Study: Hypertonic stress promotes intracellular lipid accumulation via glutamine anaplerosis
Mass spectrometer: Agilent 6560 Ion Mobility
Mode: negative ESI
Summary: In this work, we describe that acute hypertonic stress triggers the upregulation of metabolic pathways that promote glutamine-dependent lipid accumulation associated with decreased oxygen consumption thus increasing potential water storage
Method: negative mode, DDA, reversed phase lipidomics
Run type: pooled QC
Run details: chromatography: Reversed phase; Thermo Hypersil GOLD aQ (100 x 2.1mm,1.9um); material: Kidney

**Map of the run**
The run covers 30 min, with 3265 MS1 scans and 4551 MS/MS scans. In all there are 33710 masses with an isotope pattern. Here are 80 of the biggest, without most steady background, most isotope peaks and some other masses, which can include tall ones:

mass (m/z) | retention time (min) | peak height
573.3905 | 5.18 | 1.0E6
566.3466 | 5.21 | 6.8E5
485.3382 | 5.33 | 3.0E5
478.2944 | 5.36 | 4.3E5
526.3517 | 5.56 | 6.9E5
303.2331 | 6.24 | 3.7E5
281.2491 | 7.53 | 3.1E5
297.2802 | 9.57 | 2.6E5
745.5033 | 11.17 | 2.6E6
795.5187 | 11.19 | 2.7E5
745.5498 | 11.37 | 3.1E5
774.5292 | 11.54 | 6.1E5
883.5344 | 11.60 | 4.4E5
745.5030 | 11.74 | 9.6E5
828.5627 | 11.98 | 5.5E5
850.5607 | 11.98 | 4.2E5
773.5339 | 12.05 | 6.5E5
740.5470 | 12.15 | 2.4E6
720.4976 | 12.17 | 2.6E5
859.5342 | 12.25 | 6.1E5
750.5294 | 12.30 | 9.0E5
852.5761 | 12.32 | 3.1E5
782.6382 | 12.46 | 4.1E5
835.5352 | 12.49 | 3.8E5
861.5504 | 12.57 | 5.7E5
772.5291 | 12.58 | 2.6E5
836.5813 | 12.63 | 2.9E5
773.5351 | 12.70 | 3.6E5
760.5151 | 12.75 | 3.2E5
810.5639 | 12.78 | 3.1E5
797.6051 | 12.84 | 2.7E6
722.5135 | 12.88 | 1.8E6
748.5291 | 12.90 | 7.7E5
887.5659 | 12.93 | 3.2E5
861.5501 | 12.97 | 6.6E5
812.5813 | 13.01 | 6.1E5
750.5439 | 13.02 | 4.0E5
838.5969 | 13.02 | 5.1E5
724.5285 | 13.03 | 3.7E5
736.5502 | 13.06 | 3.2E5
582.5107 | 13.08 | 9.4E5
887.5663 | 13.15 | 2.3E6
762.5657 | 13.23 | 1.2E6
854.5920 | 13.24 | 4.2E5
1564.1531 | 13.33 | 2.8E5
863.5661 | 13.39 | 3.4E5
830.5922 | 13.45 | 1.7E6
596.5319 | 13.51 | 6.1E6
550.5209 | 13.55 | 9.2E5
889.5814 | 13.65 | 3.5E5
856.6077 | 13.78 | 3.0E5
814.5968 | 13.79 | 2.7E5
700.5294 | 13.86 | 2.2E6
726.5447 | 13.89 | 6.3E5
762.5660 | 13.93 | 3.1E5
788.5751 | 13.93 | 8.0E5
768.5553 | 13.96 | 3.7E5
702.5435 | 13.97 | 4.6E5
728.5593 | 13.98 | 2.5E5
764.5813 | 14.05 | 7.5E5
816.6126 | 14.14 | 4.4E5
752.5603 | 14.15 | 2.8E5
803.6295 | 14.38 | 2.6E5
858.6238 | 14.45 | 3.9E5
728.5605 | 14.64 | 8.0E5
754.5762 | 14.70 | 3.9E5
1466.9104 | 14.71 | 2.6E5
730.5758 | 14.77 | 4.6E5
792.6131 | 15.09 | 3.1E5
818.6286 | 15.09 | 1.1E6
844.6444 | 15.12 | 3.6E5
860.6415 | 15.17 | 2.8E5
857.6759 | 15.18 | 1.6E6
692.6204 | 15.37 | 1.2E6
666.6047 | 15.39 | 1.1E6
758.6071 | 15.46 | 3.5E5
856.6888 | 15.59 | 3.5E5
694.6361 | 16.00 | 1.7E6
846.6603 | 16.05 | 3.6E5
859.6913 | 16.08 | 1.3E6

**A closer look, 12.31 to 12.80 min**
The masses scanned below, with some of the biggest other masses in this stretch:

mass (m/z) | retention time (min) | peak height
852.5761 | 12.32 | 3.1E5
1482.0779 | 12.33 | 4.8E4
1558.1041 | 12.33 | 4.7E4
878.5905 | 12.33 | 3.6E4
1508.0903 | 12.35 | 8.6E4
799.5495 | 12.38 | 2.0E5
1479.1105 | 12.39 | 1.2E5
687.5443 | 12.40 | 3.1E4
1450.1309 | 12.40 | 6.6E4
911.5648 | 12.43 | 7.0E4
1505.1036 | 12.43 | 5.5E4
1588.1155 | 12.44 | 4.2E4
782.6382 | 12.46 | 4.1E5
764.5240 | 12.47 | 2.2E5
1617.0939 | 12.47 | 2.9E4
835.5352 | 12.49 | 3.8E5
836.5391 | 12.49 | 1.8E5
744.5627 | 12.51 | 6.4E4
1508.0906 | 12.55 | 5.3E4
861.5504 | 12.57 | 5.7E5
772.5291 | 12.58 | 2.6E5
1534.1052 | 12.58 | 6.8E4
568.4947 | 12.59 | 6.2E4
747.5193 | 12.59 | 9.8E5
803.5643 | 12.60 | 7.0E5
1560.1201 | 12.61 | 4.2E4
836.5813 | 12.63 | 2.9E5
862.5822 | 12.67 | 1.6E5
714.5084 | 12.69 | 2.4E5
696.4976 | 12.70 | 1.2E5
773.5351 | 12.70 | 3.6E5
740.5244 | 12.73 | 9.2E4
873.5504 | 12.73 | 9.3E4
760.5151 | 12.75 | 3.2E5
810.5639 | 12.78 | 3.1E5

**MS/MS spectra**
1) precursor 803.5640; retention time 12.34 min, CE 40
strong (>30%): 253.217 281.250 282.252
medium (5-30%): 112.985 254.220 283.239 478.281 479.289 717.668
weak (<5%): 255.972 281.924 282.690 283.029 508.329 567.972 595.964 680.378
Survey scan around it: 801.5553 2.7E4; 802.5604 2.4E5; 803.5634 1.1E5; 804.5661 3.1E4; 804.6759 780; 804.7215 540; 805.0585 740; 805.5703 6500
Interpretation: Ion formula C43H81NO10P-; adduct and structure open. What was isolated is the M+1 isotope of that ion.

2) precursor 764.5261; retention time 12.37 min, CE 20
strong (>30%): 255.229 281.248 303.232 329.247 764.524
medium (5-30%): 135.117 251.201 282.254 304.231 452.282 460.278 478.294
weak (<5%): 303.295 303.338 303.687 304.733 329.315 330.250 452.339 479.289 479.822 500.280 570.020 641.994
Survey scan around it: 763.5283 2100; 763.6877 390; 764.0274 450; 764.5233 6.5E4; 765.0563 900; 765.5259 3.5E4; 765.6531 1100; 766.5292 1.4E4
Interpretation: Ion C43H75NO8P-, likely [M-H]- of C43H76NO8P; structure open. Likely class: Glycerophospholipids.
Peaks: 764.524 = C43H75NO8P- precursor | 478.294 = C23H45NO7P- | 329.247 = C22H33O2- | 303.232 = C20H31O2- | 281.248 = C18H33O2- | 251.201 = C16H27O2- | 135.117 = C10H15-

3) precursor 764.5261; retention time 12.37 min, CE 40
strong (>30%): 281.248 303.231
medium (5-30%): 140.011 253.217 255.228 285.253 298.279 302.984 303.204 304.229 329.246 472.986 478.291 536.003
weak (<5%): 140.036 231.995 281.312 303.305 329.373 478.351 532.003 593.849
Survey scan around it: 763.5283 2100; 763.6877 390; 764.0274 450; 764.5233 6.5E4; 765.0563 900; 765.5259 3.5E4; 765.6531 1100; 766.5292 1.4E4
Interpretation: The fragments point to phosphatidylethanolamine: PE 18:1_20:4, C43H76NO8P, [M-H]-.
Peaks: 478.291 = C23H45NO7P- | 329.246 = C22H33O2- | 303.231 = C20H31O2- | 281.248 = C18H33O2- | 253.217 = C16H29O2- | 140.011 = C2H7NO4P-

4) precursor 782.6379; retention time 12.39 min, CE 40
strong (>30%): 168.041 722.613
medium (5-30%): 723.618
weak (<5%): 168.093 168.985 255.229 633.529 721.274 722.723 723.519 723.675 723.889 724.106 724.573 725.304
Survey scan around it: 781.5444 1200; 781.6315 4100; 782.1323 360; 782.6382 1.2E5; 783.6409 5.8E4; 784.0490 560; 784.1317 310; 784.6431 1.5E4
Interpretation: Precursor loses C2H4O2 to 722.613. Formula: undetermined. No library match.

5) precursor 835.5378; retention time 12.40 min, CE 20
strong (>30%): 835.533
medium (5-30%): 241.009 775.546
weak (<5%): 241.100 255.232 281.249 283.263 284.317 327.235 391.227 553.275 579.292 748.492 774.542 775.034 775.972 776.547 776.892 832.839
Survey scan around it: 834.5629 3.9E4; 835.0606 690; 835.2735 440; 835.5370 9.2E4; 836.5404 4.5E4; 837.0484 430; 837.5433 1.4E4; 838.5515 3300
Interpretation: Ion C43H80O13P-, likely [M-H]- of C43H81O13P; structure open. This scan alone may not settle the call.
Peaks: 835.533 = C43H80O13P- precursor | 774.542 = C42H79O10P-• | 579.292 = C27H48O11P- | 391.227 = C26H31O3- | 283.263 = C18H35O2- | 281.249 = C18H33O2- | 255.232 = C16H31O2- | 241.100 = C12H18O3P-

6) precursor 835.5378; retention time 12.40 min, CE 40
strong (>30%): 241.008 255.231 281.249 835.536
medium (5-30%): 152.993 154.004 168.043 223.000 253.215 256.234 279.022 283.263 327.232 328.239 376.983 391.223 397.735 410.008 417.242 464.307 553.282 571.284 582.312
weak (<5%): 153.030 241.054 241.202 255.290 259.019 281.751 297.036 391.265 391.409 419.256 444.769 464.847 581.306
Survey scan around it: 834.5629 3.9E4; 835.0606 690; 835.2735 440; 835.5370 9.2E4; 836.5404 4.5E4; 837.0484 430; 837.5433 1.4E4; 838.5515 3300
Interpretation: Ion C43H80O13P-, likely [M-H]- of C43H81O13P; structure open.
Peaks: 835.536 = C43H80O13P- precursor | 419.256 = C21H40O6P- | 417.242 = C28H33O3- | 391.223 = C19H36O6P- | 328.239 = C22H32O2-• | 327.232 = C22H31O2- | 283.263 = C18H35O2- | 281.249 = C18H33O2- | 255.231 = C16H31O2- | 223.000 = C6H8O7P- | 168.043 = C8H8O4-•

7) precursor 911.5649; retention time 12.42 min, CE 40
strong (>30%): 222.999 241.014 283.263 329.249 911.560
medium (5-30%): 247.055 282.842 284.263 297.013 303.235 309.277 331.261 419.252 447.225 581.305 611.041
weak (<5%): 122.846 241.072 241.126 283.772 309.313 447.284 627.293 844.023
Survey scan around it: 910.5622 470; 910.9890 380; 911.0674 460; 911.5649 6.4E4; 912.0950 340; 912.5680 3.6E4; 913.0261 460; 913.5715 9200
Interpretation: C49H85O13P, [M-H]-: PI 18:0_22:5 or an isomer (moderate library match). Double-bond positions are not determined.
Peaks: 911.560 = C49H84O13P- precursor | 283.263 = C18H35O2-

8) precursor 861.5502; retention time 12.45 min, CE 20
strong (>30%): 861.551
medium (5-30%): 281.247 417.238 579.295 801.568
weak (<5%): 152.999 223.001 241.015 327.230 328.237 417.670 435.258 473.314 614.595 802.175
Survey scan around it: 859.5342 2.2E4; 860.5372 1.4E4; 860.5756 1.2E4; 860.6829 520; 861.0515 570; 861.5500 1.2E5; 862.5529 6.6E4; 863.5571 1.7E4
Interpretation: Ion formula C45H82O13P-; adduct and structure open.

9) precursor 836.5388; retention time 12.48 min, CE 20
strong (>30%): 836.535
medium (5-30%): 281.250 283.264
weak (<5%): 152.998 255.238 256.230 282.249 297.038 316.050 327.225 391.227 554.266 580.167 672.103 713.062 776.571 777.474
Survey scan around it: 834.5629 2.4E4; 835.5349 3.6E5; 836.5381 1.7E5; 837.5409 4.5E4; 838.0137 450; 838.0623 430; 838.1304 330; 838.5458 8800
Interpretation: Ion formula C43H80O13P-; adduct and structure open. What was isolated is the M+1 isotope of that ion.

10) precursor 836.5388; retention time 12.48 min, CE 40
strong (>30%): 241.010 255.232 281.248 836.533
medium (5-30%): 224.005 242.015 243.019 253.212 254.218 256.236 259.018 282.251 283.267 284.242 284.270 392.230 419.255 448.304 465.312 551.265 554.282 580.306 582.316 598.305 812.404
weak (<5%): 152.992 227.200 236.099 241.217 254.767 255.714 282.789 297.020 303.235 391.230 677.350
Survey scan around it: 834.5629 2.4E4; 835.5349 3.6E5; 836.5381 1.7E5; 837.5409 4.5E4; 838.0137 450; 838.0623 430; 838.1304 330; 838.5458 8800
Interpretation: Ion formula C43H80O13P-; adduct and structure open. What was isolated is the M+1 isotope of that ion.

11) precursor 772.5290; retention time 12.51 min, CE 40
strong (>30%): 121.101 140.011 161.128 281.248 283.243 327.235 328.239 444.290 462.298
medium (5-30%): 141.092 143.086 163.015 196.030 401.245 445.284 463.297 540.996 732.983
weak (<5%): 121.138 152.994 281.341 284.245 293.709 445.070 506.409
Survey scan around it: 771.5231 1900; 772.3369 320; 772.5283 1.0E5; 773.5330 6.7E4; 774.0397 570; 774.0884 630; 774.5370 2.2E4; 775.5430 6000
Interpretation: Ion formula C45H75NO7P-; adduct and structure open.
Peaks: 463.297 = C27H44O4P- | 462.298 = C23H45NO6P- | 401.245 = C21H38O5P- | 283.243 = C21H31- | 281.248 = C18H33O2- | 196.030 = C9H9O3P-• | 143.086 = C11H11- | 141.092 = C8H13O2- | 140.011 = C2H7NO4P- | 121.101 = C9H13-

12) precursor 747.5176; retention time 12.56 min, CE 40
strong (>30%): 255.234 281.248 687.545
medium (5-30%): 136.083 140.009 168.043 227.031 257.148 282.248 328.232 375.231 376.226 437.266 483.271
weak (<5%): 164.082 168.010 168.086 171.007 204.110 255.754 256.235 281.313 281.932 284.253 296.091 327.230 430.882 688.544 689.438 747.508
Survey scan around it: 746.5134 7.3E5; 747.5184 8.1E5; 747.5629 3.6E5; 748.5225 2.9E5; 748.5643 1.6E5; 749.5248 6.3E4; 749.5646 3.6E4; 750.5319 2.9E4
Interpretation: Ion C40H76O10P-, likely [M-H]- of C40H77O10P; structure open. This scan alone may not settle the call.
Peaks: 747.508 = C40H76O10P- precursor | 483.271 = C22H44O9P- | 437.266 = C21H42O7P- | 281.248 = C18H33O2- | 227.031 = C6H12O7P- | 168.043 = C8H8O4-•

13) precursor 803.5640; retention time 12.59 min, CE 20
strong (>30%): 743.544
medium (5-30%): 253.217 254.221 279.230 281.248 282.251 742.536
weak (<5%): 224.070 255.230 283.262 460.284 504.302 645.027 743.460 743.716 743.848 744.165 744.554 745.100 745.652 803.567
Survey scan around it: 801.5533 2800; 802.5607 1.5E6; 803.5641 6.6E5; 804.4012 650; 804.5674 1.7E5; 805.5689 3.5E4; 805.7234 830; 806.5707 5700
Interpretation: Lipid PC 34:2 (C42H80NO8P, [M+HCOO]-); chains and positions are not fixed. What was isolated is the M+1 isotope of that ion.

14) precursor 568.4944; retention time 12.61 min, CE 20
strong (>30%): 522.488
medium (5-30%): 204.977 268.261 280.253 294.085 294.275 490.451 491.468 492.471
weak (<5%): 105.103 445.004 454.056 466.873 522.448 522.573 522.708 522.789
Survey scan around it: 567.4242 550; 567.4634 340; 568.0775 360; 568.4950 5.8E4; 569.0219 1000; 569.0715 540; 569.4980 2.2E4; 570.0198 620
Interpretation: Ion formula probably C34H66NO5-.

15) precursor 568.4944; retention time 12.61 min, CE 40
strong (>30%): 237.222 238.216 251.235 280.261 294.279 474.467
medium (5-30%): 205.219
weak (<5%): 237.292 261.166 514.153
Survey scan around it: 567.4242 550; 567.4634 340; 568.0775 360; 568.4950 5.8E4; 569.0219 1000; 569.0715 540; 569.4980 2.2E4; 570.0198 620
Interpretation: Ion formula probably C34H66NO5-.
Peaks: 474.467 = C32H60NO- loss of C2H6O4 | 294.279 = C19H36NO- | 238.216 = C15H28NO- | 237.222 = C16H29O-

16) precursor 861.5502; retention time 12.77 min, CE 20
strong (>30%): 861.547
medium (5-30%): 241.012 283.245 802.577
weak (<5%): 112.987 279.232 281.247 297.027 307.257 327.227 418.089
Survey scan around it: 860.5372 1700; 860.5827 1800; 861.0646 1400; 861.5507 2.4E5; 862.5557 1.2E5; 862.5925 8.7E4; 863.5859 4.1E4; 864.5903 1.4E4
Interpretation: Fragments are those of a phosphatidylinositol. Mass fits PI 18:1_18:1, C45H83O13P, as [M-H]-.
Peaks: 861.547 = C45H82O13P- precursor | 281.247 = C18H33O2- | 279.232 = C18H31O2- | 112.987 = C4HO4-

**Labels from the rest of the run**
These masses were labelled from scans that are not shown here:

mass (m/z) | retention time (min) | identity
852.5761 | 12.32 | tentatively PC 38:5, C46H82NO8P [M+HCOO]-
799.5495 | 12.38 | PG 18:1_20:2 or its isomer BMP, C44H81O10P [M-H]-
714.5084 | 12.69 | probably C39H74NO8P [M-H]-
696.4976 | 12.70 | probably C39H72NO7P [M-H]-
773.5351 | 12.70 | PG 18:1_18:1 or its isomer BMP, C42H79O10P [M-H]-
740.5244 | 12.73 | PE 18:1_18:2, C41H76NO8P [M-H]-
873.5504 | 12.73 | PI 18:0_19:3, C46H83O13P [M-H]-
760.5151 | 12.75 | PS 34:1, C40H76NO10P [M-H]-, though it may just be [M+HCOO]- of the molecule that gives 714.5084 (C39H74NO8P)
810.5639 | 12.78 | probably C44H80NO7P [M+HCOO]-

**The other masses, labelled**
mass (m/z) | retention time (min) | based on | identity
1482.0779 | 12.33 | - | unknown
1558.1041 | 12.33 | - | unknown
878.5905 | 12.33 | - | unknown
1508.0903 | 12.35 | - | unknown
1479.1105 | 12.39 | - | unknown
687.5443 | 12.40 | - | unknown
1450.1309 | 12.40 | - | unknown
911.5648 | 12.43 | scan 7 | tentatively PI 18:0_22:5 or an isomer, C49H85O13P [M-H]-
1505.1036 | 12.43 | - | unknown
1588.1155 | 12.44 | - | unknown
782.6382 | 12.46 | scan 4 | unknown
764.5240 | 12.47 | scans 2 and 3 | PE 18:1_20:4, C43H76NO8P [M-H]-
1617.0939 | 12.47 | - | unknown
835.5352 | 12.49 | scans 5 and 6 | probably C43H81O13P [M-H]-
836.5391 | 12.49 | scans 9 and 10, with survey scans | probably an isotope peak of 835.5352
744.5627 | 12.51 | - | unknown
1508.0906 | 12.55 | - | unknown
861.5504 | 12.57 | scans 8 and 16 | PI 18:1_18:1, C45H83O13P [M-H]-
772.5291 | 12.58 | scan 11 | C45H75NO7P-
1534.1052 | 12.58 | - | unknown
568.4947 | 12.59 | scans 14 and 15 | tentatively C34H66NO5-
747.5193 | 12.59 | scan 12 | probably C40H77O10P [M-H]-
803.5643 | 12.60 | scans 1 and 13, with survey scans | probably an isotope peak of 802.5609
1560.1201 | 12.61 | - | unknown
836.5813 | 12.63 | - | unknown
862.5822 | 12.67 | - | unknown